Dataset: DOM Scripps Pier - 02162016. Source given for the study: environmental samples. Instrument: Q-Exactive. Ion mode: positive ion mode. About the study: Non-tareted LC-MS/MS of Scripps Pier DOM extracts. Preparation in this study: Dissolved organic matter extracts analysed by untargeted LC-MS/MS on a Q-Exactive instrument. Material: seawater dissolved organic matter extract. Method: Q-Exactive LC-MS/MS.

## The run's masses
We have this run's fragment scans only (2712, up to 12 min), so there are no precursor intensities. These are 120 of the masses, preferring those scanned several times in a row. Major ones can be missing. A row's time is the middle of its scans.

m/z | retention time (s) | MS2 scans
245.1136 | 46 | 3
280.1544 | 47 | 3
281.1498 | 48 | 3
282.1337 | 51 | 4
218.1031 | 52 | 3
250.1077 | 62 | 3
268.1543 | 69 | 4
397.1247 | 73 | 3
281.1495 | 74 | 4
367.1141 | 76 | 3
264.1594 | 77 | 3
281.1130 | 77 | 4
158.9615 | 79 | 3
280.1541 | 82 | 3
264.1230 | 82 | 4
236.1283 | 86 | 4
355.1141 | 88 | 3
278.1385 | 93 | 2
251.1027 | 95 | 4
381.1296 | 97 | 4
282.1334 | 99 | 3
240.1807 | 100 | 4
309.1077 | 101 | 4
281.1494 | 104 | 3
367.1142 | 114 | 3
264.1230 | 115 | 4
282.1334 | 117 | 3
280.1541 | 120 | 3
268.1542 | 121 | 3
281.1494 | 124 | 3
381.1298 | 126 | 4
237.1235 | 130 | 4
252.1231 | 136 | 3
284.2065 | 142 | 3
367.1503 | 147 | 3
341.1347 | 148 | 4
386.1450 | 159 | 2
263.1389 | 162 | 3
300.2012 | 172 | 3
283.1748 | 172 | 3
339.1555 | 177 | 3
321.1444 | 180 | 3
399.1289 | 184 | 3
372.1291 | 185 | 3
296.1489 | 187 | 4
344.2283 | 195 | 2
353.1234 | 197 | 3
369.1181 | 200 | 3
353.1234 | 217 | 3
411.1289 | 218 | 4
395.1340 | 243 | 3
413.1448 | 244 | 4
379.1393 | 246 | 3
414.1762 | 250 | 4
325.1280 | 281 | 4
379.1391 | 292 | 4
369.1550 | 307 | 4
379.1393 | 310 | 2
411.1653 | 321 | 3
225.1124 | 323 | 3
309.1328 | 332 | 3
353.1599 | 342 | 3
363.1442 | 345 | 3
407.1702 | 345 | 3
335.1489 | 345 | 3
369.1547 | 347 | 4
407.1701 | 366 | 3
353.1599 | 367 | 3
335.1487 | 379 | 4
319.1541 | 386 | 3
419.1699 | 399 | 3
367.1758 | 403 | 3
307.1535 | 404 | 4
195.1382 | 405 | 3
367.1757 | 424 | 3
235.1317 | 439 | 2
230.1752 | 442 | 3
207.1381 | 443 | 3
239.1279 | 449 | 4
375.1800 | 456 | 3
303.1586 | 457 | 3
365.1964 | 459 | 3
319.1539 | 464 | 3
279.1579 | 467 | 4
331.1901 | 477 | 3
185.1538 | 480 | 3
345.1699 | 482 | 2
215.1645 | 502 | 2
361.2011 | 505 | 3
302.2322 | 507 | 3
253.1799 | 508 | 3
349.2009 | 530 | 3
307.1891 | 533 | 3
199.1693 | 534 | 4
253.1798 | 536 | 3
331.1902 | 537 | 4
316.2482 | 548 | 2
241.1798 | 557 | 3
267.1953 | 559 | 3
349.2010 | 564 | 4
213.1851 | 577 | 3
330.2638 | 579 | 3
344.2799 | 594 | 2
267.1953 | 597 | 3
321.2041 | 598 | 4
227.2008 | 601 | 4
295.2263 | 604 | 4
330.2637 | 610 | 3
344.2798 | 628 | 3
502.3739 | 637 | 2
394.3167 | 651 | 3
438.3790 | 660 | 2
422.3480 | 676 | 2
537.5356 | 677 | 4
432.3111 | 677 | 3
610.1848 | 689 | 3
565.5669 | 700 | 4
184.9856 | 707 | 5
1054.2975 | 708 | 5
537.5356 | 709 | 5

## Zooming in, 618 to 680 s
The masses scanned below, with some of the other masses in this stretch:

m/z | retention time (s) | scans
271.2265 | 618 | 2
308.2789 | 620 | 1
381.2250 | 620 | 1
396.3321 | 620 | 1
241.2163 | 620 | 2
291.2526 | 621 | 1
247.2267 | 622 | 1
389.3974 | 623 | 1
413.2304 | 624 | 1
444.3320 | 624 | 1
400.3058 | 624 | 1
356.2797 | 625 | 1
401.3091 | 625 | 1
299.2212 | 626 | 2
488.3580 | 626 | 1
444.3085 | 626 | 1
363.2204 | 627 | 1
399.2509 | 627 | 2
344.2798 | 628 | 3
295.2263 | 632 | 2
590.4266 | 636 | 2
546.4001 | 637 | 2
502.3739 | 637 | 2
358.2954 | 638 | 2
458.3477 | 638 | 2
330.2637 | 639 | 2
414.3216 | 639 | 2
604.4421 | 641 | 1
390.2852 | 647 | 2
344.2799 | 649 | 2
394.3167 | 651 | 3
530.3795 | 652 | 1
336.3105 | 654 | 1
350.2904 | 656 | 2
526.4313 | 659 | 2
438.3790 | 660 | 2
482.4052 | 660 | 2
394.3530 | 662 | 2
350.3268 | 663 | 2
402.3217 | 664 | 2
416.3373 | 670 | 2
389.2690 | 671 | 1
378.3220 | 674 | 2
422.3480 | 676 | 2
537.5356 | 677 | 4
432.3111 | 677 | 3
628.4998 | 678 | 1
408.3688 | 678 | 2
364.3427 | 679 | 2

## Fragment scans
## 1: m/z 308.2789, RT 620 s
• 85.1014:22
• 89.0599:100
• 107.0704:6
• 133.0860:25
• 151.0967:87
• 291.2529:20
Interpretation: Tentatively 2-[2-(2-decoxyethoxy)ethoxy]ethanol, CCCCCCCCCCOCCOCCOCCO or a related isomer (C16H34O4, [M+NH4]+). Estimated probability 0.56. Class: Organooxygen compounds.
Peak formulas, by exact mass:
- 85.1014: C6H13+
- 107.0704: C4H11O3+
- 151.0967: C6H15O4+ (C10H23N lost)
- 291.2529: C16H35O4+ (NH3 lost)

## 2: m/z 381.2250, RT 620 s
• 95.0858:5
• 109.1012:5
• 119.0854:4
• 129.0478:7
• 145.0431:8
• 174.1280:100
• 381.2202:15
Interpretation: The ion is C19H34NaO6+. Another ion of the same compound would help confirm this. Some main peaks are unassigned, so the spectrum may be mixed.

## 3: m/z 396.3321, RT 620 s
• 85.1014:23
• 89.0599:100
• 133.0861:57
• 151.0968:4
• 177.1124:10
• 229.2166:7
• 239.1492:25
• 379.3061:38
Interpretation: Tentatively 2-[2-[2-[2-(2-decoxyethoxy)ethoxy]ethoxy]ethoxy]ethanol, CCCCCCCCCCOCCOCCOCCOCCOCCO or a related isomer (C20H42O6, [M+NH4]+). Estimated probability 0.51. Class: Organooxygen compounds.
Peak formulas, by exact mass:
- 85.1014: C6H13+
- 89.0599: C4H9O2+
- 133.0861: C6H13O3+
- 151.0968: C6H15O4+
- 177.1124: C8H17O4+
- 239.1492: C10H23O6+ (C10H23N lost)
- 379.3061: C20H43O6+ (NH3 lost)

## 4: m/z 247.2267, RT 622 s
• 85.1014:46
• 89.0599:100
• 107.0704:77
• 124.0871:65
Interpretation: Tentatively 2-(2-decoxyethoxy)ethanol, CCCCCCCCCCOCCOCCO or a related isomer (C14H30O3, [M+H]+). Estimated probability 0.61. Class: Organooxygen compounds.
Peak formulas, by exact mass:
- 85.1014: C6H13+ (C8H18O3 lost)
- 107.0704: C4H11O3+ (C10H20 lost)

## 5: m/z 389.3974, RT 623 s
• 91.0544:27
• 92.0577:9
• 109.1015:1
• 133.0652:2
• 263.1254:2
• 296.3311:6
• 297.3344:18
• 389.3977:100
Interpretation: By mass alone: 109.1015 C8H13+, 91.0544 C7H7+.

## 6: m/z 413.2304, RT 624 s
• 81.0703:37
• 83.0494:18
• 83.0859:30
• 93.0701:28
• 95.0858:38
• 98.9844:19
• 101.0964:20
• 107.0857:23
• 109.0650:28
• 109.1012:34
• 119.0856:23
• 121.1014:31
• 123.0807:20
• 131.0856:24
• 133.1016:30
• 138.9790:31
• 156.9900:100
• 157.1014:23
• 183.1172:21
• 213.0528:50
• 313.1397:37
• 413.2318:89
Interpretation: Ion formula probably C18H38O8P+. Estimated probability 0.53.
Peak formulas, by exact mass:
- 81.0703: C6H9+
- 83.0494: C5H7O+
- 83.0859: C6H11+
- 93.0701: C7H9+
- 95.0858: C7H11+
- 98.9844: H4O4P+
- 101.0964: C6H13O+
- 107.0857: C8H11+
- 109.0650: C7H9O+
- 109.1012: C8H13+
- 119.0856: C9H11+
- 121.1014: C9H13+
- 123.0807: C8H11O+
- 131.0856: C10H11+
- 133.1016: C10H13+
- 138.9790: C2H4O5P+
- 156.9900: C2H6O6P+
- 157.1014: C12H13+
- 183.1172: C14H15+
- 213.0528: C6H14O6P+
- 413.2318: precursor

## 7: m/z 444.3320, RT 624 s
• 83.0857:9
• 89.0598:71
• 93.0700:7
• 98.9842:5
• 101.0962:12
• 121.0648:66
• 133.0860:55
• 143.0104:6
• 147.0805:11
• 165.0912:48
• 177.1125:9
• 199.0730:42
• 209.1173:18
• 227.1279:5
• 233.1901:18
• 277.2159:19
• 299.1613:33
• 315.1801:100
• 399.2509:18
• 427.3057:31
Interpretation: Tentatively CC(C)(C)CC(C)(C)c1ccc(OCCOCCOCCOCCOCCO)cc1 or a related isomer (C24H42O6, [M+NH4]+). Estimated probability 0.52. Class: Benzene and substituted derivatives.
Peak formulas, by exact mass:
- 83.0857: C6H11+
- 93.0700: C7H9+
- 101.0962: C6H13O+
- 121.0648: C8H9O+
- 147.0805: C10H11O+
- 165.0912: C10H13O2+
- 209.1173: C12H17O3+
- 227.1279: C12H19O4+
- 233.1901: C16H25O+
- 315.1801: C16H27O6+ (C8H19N lost)
- 427.3057: C24H43O6+ (NH3 lost)
Possible structures for C24H42O6 [M+NH4]+ (probability):
- CC(C)(C)CC(C)(C)c1ccc(OCCOCCOCCOCCOCCO)cc1 0.35
- something else 0.65

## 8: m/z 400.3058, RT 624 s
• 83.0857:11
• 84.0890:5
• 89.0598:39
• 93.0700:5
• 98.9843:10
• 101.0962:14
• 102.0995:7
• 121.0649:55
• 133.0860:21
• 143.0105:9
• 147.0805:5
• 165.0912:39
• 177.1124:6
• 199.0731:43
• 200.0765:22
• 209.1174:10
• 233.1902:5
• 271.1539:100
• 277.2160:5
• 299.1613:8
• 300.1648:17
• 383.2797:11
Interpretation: Tentatively Triton X-45(n=4), CC(C)(C)CC(C)(C)c1ccc(OCCOCCOCCOCCO)cc1 or a related isomer (C22H38O5, [M+NH4]+). Estimated probability 0.51.
Peak formulas, by exact mass:
- 83.0857: C6H11+
- 93.0700: C7H9+
- 101.0962: C6H13O+
- 121.0649: C8H9O+
- 147.0805: C10H11O+
- 165.0912: C10H13O2+
- 209.1174: C12H17O3+
- 271.1539: C14H23O5+ (C8H19N lost)
- 383.2797: C22H39O5+ (NH3 lost)
Possible structures for C22H38O5 [M+NH4]+ (probability):
- Triton X-45(n=4), CC(C)(C)CC(C)(C)c1ccc(OCCOCCOCCOCCO)cc1 0.35
- something else 0.65

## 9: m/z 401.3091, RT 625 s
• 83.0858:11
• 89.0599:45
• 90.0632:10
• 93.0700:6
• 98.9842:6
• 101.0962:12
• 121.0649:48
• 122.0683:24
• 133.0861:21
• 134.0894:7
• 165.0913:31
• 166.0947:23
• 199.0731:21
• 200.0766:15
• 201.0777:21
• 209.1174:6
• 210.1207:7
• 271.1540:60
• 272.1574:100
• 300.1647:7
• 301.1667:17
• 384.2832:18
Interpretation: Neutral losses: NH3 to 384.2832. By mass alone: 133.0861 C6H13O3+, 121.0649 C8H9O+, 101.0962 C6H13O+, 93.0700 C7H9+, 89.0599 C4H9O2+, 83.0858 C6H11+.

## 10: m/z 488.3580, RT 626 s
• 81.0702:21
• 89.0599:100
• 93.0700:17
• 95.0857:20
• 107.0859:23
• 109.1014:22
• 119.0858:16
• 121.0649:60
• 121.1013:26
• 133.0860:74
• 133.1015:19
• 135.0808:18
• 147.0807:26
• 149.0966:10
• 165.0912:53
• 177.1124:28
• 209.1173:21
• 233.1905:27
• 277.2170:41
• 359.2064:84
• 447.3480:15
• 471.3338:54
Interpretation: [M+NH4]+ of C26H46O7; best candidate, uncertain: CC(C)(C)CC(C)(C)c1ccc(OCCOCCOCCOCCOCCOCCO)cc1. Estimated probability 0.51. Class: Benzene and substituted derivatives.
Peak formulas, by exact mass:
- 81.0702: C6H9+
- 93.0700: C7H9+
- 95.0857: C7H11+
- 107.0859: C8H11+
- 109.1014: C8H13+
- 119.0858: C9H11+
- 121.0649: C8H9O+
- 121.1013: C9H13+
- 133.1015: C10H13+
- 135.0808: C9H11O+
- 147.0807: C10H11O+
- 149.0966: C10H13O+
- 165.0912: C10H13O2+
- 209.1173: C12H17O3+
- 233.1905: C16H25O+
- 359.2064: C18H31O7+ (C8H19N lost)
- 471.3338: C26H47O7+ (NH3 lost)
Possible structures for C26H46O7 [M+NH4]+ (probability):
- CC(C)(C)CC(C)(C)c1ccc(OCCOCCOCCOCCOCCOCCO)cc1 0.51
- something else 0.49

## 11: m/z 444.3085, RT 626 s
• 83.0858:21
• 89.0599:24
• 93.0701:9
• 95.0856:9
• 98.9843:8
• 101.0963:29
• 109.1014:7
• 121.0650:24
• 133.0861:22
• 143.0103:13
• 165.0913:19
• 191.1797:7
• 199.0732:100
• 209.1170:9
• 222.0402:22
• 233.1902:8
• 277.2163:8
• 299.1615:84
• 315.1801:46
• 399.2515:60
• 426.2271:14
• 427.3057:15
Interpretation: Ion formula probably C20H47NO7P+. A better scan would help confirm this. Estimated probability 0.82.
Peak formulas, by exact mass:
- 83.0858: C6H11+
- 89.0599: C4H9O2+
- 93.0701: C7H9+
- 95.0856: C7H11+
- 98.9843: H4O4P+
- 101.0963: C6H13O+
- 109.1014: C8H13+
- 121.0650: C8H9O+
- 133.0861: C6H13O3+
- 143.0103: C2H8O5P+
- 165.0913: C10H13O2+
- 191.1797: C14H23+
- 199.0732: C6H16O5P+
- 209.1170: C12H17O3+
- 233.1902: C16H25O+
- 277.2163: C18H29O2+
- 299.1615: C12H28O6P+ (C8H19NO lost)
- 399.2515: C18H40O7P+ (C2H7N lost)

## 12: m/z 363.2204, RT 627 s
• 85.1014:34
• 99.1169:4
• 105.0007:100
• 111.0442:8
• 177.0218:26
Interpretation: Likely formula C18H34O5S ([M+H]+, ion C18H35O5S+). Estimated probability 0.85.
Peak formulas, by exact mass:
- 85.1014: C6H13+
- 99.1169: C7H15+
- 105.0007: C3H5O2S+
- 111.0442: C6H7O2+
- 177.0218: C6H9O4S+ (C12H26O lost)

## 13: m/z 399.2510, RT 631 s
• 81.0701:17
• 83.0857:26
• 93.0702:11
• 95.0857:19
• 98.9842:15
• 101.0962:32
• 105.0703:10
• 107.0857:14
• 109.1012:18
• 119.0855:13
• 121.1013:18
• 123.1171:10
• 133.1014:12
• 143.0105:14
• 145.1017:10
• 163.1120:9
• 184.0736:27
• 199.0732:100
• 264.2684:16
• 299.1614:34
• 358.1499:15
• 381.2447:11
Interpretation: [M+H]+ of C18H39O7P; best candidate, uncertain: Tri(butoxyethyl)phosphate, CCCCOCCOP(=O)(OCCOCCCC)OCCOCCCC. Estimated probability 0.62.
Peak formulas, by exact mass:
- 81.0701: C6H9+
- 83.0857: C6H11+
- 93.0702: C7H9+
- 95.0857: C7H11+
- 98.9842: H4O4P+
- 101.0962: C6H13O+
- 105.0703: C8H9+
- 107.0857: C8H11+
- 109.1012: C8H13+
- 119.0855: C9H11+
- 121.1013: C9H13+
- 123.1171: C9H15+
- 133.1014: C10H13+
- 143.0105: C2H8O5P+
- 145.1017: C11H13+
- 163.1120: C11H15O+
- 199.0732: C6H16O5P+
- 299.1614: C12H28O6P+ (C6H12O lost)
Possible structures for C18H39O7P [M+H]+ (probability):
- Tri(butoxyethyl)phosphate, CCCCOCCOP(=O)(OCCOCCCC)OCCOCCCC 0.62
- something else 0.38

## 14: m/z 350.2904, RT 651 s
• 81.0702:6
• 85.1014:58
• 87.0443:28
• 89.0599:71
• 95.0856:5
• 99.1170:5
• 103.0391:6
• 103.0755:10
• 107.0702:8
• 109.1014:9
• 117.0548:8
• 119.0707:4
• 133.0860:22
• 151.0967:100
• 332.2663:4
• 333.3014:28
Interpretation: Ion formula probably C18H40NO5+. Estimated probability 0.66.
Peak formulas, by exact mass:
- 81.0702: C6H9+
- 85.1014: C6H13+
- 87.0443: C4H7O2+
- 95.0856: C7H11+
- 99.1170: C7H15+
- 103.0391: C4H7O3+
- 103.0755: C5H11O2+
- 107.0702: C4H11O3+
- 109.1014: C8H13+
- 117.0548: C5H9O3+
- 119.0707: C5H11O3+
- 151.0967: C6H15O4+ (C12H25NO lost)

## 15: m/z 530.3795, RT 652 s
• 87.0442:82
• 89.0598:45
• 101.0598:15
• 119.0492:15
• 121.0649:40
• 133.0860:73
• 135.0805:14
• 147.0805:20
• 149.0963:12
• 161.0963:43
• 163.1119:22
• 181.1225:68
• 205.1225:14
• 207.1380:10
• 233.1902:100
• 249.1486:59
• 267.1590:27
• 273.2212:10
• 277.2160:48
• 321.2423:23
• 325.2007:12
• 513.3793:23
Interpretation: By mass alone: 163.1119 C11H15O+, 149.0963 C10H13O+, 135.0805 C9H11O+, 133.0860 C6H13O3+, 121.0649 C8H9O+, 101.0598 C5H9O2+, 89.0598 C4H9O2+, 87.0442 C4H7O2+. Formula candidates: C27H52N3O7+, score 0.33.

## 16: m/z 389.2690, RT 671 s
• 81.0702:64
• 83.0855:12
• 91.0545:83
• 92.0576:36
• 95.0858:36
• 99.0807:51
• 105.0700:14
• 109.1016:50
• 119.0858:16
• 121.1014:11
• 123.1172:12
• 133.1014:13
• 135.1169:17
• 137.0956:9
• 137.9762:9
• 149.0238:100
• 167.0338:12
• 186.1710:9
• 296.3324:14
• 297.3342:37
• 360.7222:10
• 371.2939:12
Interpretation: Likely formula C24H36O4 ([M+H]+, ion C24H37O4+). Estimated probability 0.83.
Peak formulas, by exact mass:
- 81.0702: C6H9+
- 83.0855: C6H11+
- 91.0545: C7H7+
- 95.0858: C7H11+
- 99.0807: C6H11O+
- 105.0700: C8H9+
- 109.1016: C8H13+
- 119.0858: C9H11+
- 121.1014: C9H13+
- 123.1172: C9H15+
- 133.1014: C10H13+
- 135.1169: C10H15+
- 137.0956: C9H13O+
- 149.0238: C8H5O3+
- 167.0338: C8H7O4+
Possible structures for C24H36O4 [M+H]+ (probability):
- CC1(CCCCCCCCCCc2ccccc2)CC2(C)OC(=O)CC2OO1 0.08
- bis[(2E)-octa-2,7-dienyl] cyclohexane-1,2-dicarboxylate, C=CCCCC=CCOC(=O)C1CCCCC1C(=O)OCC=CCCCC=C 0.05
- something else 0.87

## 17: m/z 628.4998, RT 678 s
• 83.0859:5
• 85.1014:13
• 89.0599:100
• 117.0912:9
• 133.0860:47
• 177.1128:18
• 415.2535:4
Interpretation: Tentatively CCCCCCCCCCCCCCOCCOCCOCCOCCOCCOCCOCCOCCOCCO or a related isomer (C32H66O10, [M+NH4]+). Estimated probability 0.69. Class: Organooxygen compounds.
Peak formulas, by exact mass:
- 83.0859: C6H11+
- 85.1014: C6H13+
- 89.0599: C4H9O2+
- 117.0912: C6H13O2+
- 133.0860: C6H13O3+
- 177.1128: C8H17O4+
- 415.2535: C18H39O10+

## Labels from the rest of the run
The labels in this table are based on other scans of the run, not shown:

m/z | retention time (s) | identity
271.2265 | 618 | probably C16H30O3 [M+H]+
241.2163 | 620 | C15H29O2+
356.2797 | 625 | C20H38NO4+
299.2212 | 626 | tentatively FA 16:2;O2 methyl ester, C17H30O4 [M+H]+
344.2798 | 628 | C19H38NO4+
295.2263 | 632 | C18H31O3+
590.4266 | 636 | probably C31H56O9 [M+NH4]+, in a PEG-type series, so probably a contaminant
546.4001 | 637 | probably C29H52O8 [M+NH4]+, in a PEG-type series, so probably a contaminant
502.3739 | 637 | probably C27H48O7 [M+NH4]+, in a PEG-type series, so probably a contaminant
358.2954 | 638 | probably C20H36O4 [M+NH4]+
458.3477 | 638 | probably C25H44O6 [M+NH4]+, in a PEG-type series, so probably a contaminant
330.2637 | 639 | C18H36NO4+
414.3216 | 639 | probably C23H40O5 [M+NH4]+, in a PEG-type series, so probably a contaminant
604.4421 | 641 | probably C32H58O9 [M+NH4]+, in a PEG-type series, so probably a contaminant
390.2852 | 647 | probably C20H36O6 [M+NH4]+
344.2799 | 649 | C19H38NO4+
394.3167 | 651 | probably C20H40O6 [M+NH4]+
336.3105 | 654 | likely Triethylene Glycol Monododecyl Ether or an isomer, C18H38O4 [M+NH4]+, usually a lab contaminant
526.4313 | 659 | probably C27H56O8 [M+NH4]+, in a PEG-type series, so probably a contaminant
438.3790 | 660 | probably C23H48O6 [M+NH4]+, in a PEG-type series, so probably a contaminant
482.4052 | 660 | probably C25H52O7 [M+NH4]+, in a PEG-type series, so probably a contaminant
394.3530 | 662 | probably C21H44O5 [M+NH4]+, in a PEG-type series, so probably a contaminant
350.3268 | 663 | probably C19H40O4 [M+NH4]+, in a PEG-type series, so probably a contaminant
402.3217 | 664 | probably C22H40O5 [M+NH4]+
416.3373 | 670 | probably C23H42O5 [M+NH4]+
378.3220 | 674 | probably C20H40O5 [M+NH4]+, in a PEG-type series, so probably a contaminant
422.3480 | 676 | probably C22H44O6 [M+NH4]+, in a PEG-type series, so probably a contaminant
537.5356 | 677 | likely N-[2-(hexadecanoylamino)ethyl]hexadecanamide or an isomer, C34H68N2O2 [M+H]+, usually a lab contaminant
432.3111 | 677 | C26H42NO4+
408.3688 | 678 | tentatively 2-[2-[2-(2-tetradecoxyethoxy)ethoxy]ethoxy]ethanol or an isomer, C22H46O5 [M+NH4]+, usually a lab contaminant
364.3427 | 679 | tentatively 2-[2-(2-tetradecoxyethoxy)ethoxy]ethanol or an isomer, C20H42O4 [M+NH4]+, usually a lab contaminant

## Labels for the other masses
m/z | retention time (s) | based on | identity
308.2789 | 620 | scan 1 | tentatively 2-[2-(2-decoxyethoxy)ethoxy]ethanol or an isomer, C16H34O4 [M+NH4]+, usually a lab contaminant
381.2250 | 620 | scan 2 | probably C19H34NaO6+ (the spectrum may be mixed)
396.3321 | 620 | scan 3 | tentatively 2-[2-[2-[2-(2-decoxyethoxy)ethoxy]ethoxy]ethoxy]ethanol or an isomer, C20H42O6 [M+NH4]+, usually a lab contaminant
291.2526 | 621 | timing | probably [M+H]+ of the molecule that gives 308.2789 (tentatively 2-[2-(2-decoxyethoxy)ethoxy]ethanol or an isomer), usually a lab contaminant
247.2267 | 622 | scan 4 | tentatively 2-(2-decoxyethoxy)ethanol or an isomer, C14H30O3 [M+H]+, usually a lab contaminant
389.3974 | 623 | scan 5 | unlabelled
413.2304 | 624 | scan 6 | tentatively C18H38O8P+
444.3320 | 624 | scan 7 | tentatively CC(C)(C)CC(C)(C)c1ccc(OCCOCCOCCOCCOCCO)cc1 or an isomer, C24H42O6 [M+NH4]+, usually a lab contaminant
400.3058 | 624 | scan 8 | tentatively Triton X-45(n=4) or an isomer, C22H38O5 [M+NH4]+, usually a lab contaminant
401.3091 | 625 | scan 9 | unlabelled
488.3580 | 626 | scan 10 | tentatively CC(C)(C)CC(C)(C)c1ccc(OCCOCCOCCOCCOCCOCCO)cc1, C26H46O7 [M+NH4]+, usually a lab contaminant
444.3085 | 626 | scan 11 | tentatively C20H47NO7P+
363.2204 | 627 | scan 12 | probably C18H34O5S [M+H]+
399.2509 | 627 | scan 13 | tentatively Tri(butoxyethyl)phosphate, C18H39O7P [M+H]+, usually a lab contaminant
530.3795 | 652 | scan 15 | unlabelled
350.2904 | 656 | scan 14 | tentatively C18H40NO5+
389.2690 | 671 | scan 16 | probably C24H36O4 [M+H]+
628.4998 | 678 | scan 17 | tentatively CCCCCCCCCCCCCCOCCOCCOCCOCCOCCOCCOCCOCCOCCO or an isomer, C32H66O10 [M+NH4]+, usually a lab contaminant

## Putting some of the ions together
- At 620 s, 2 masses probably come from one molecule, tentatively 2-[2-(2-decoxyethoxy)ethoxy]ethanol or an isomer (C16H34O4), usually a lab contaminant: 308.2789 [M+NH4]+ and 291.2526 [M+H]+.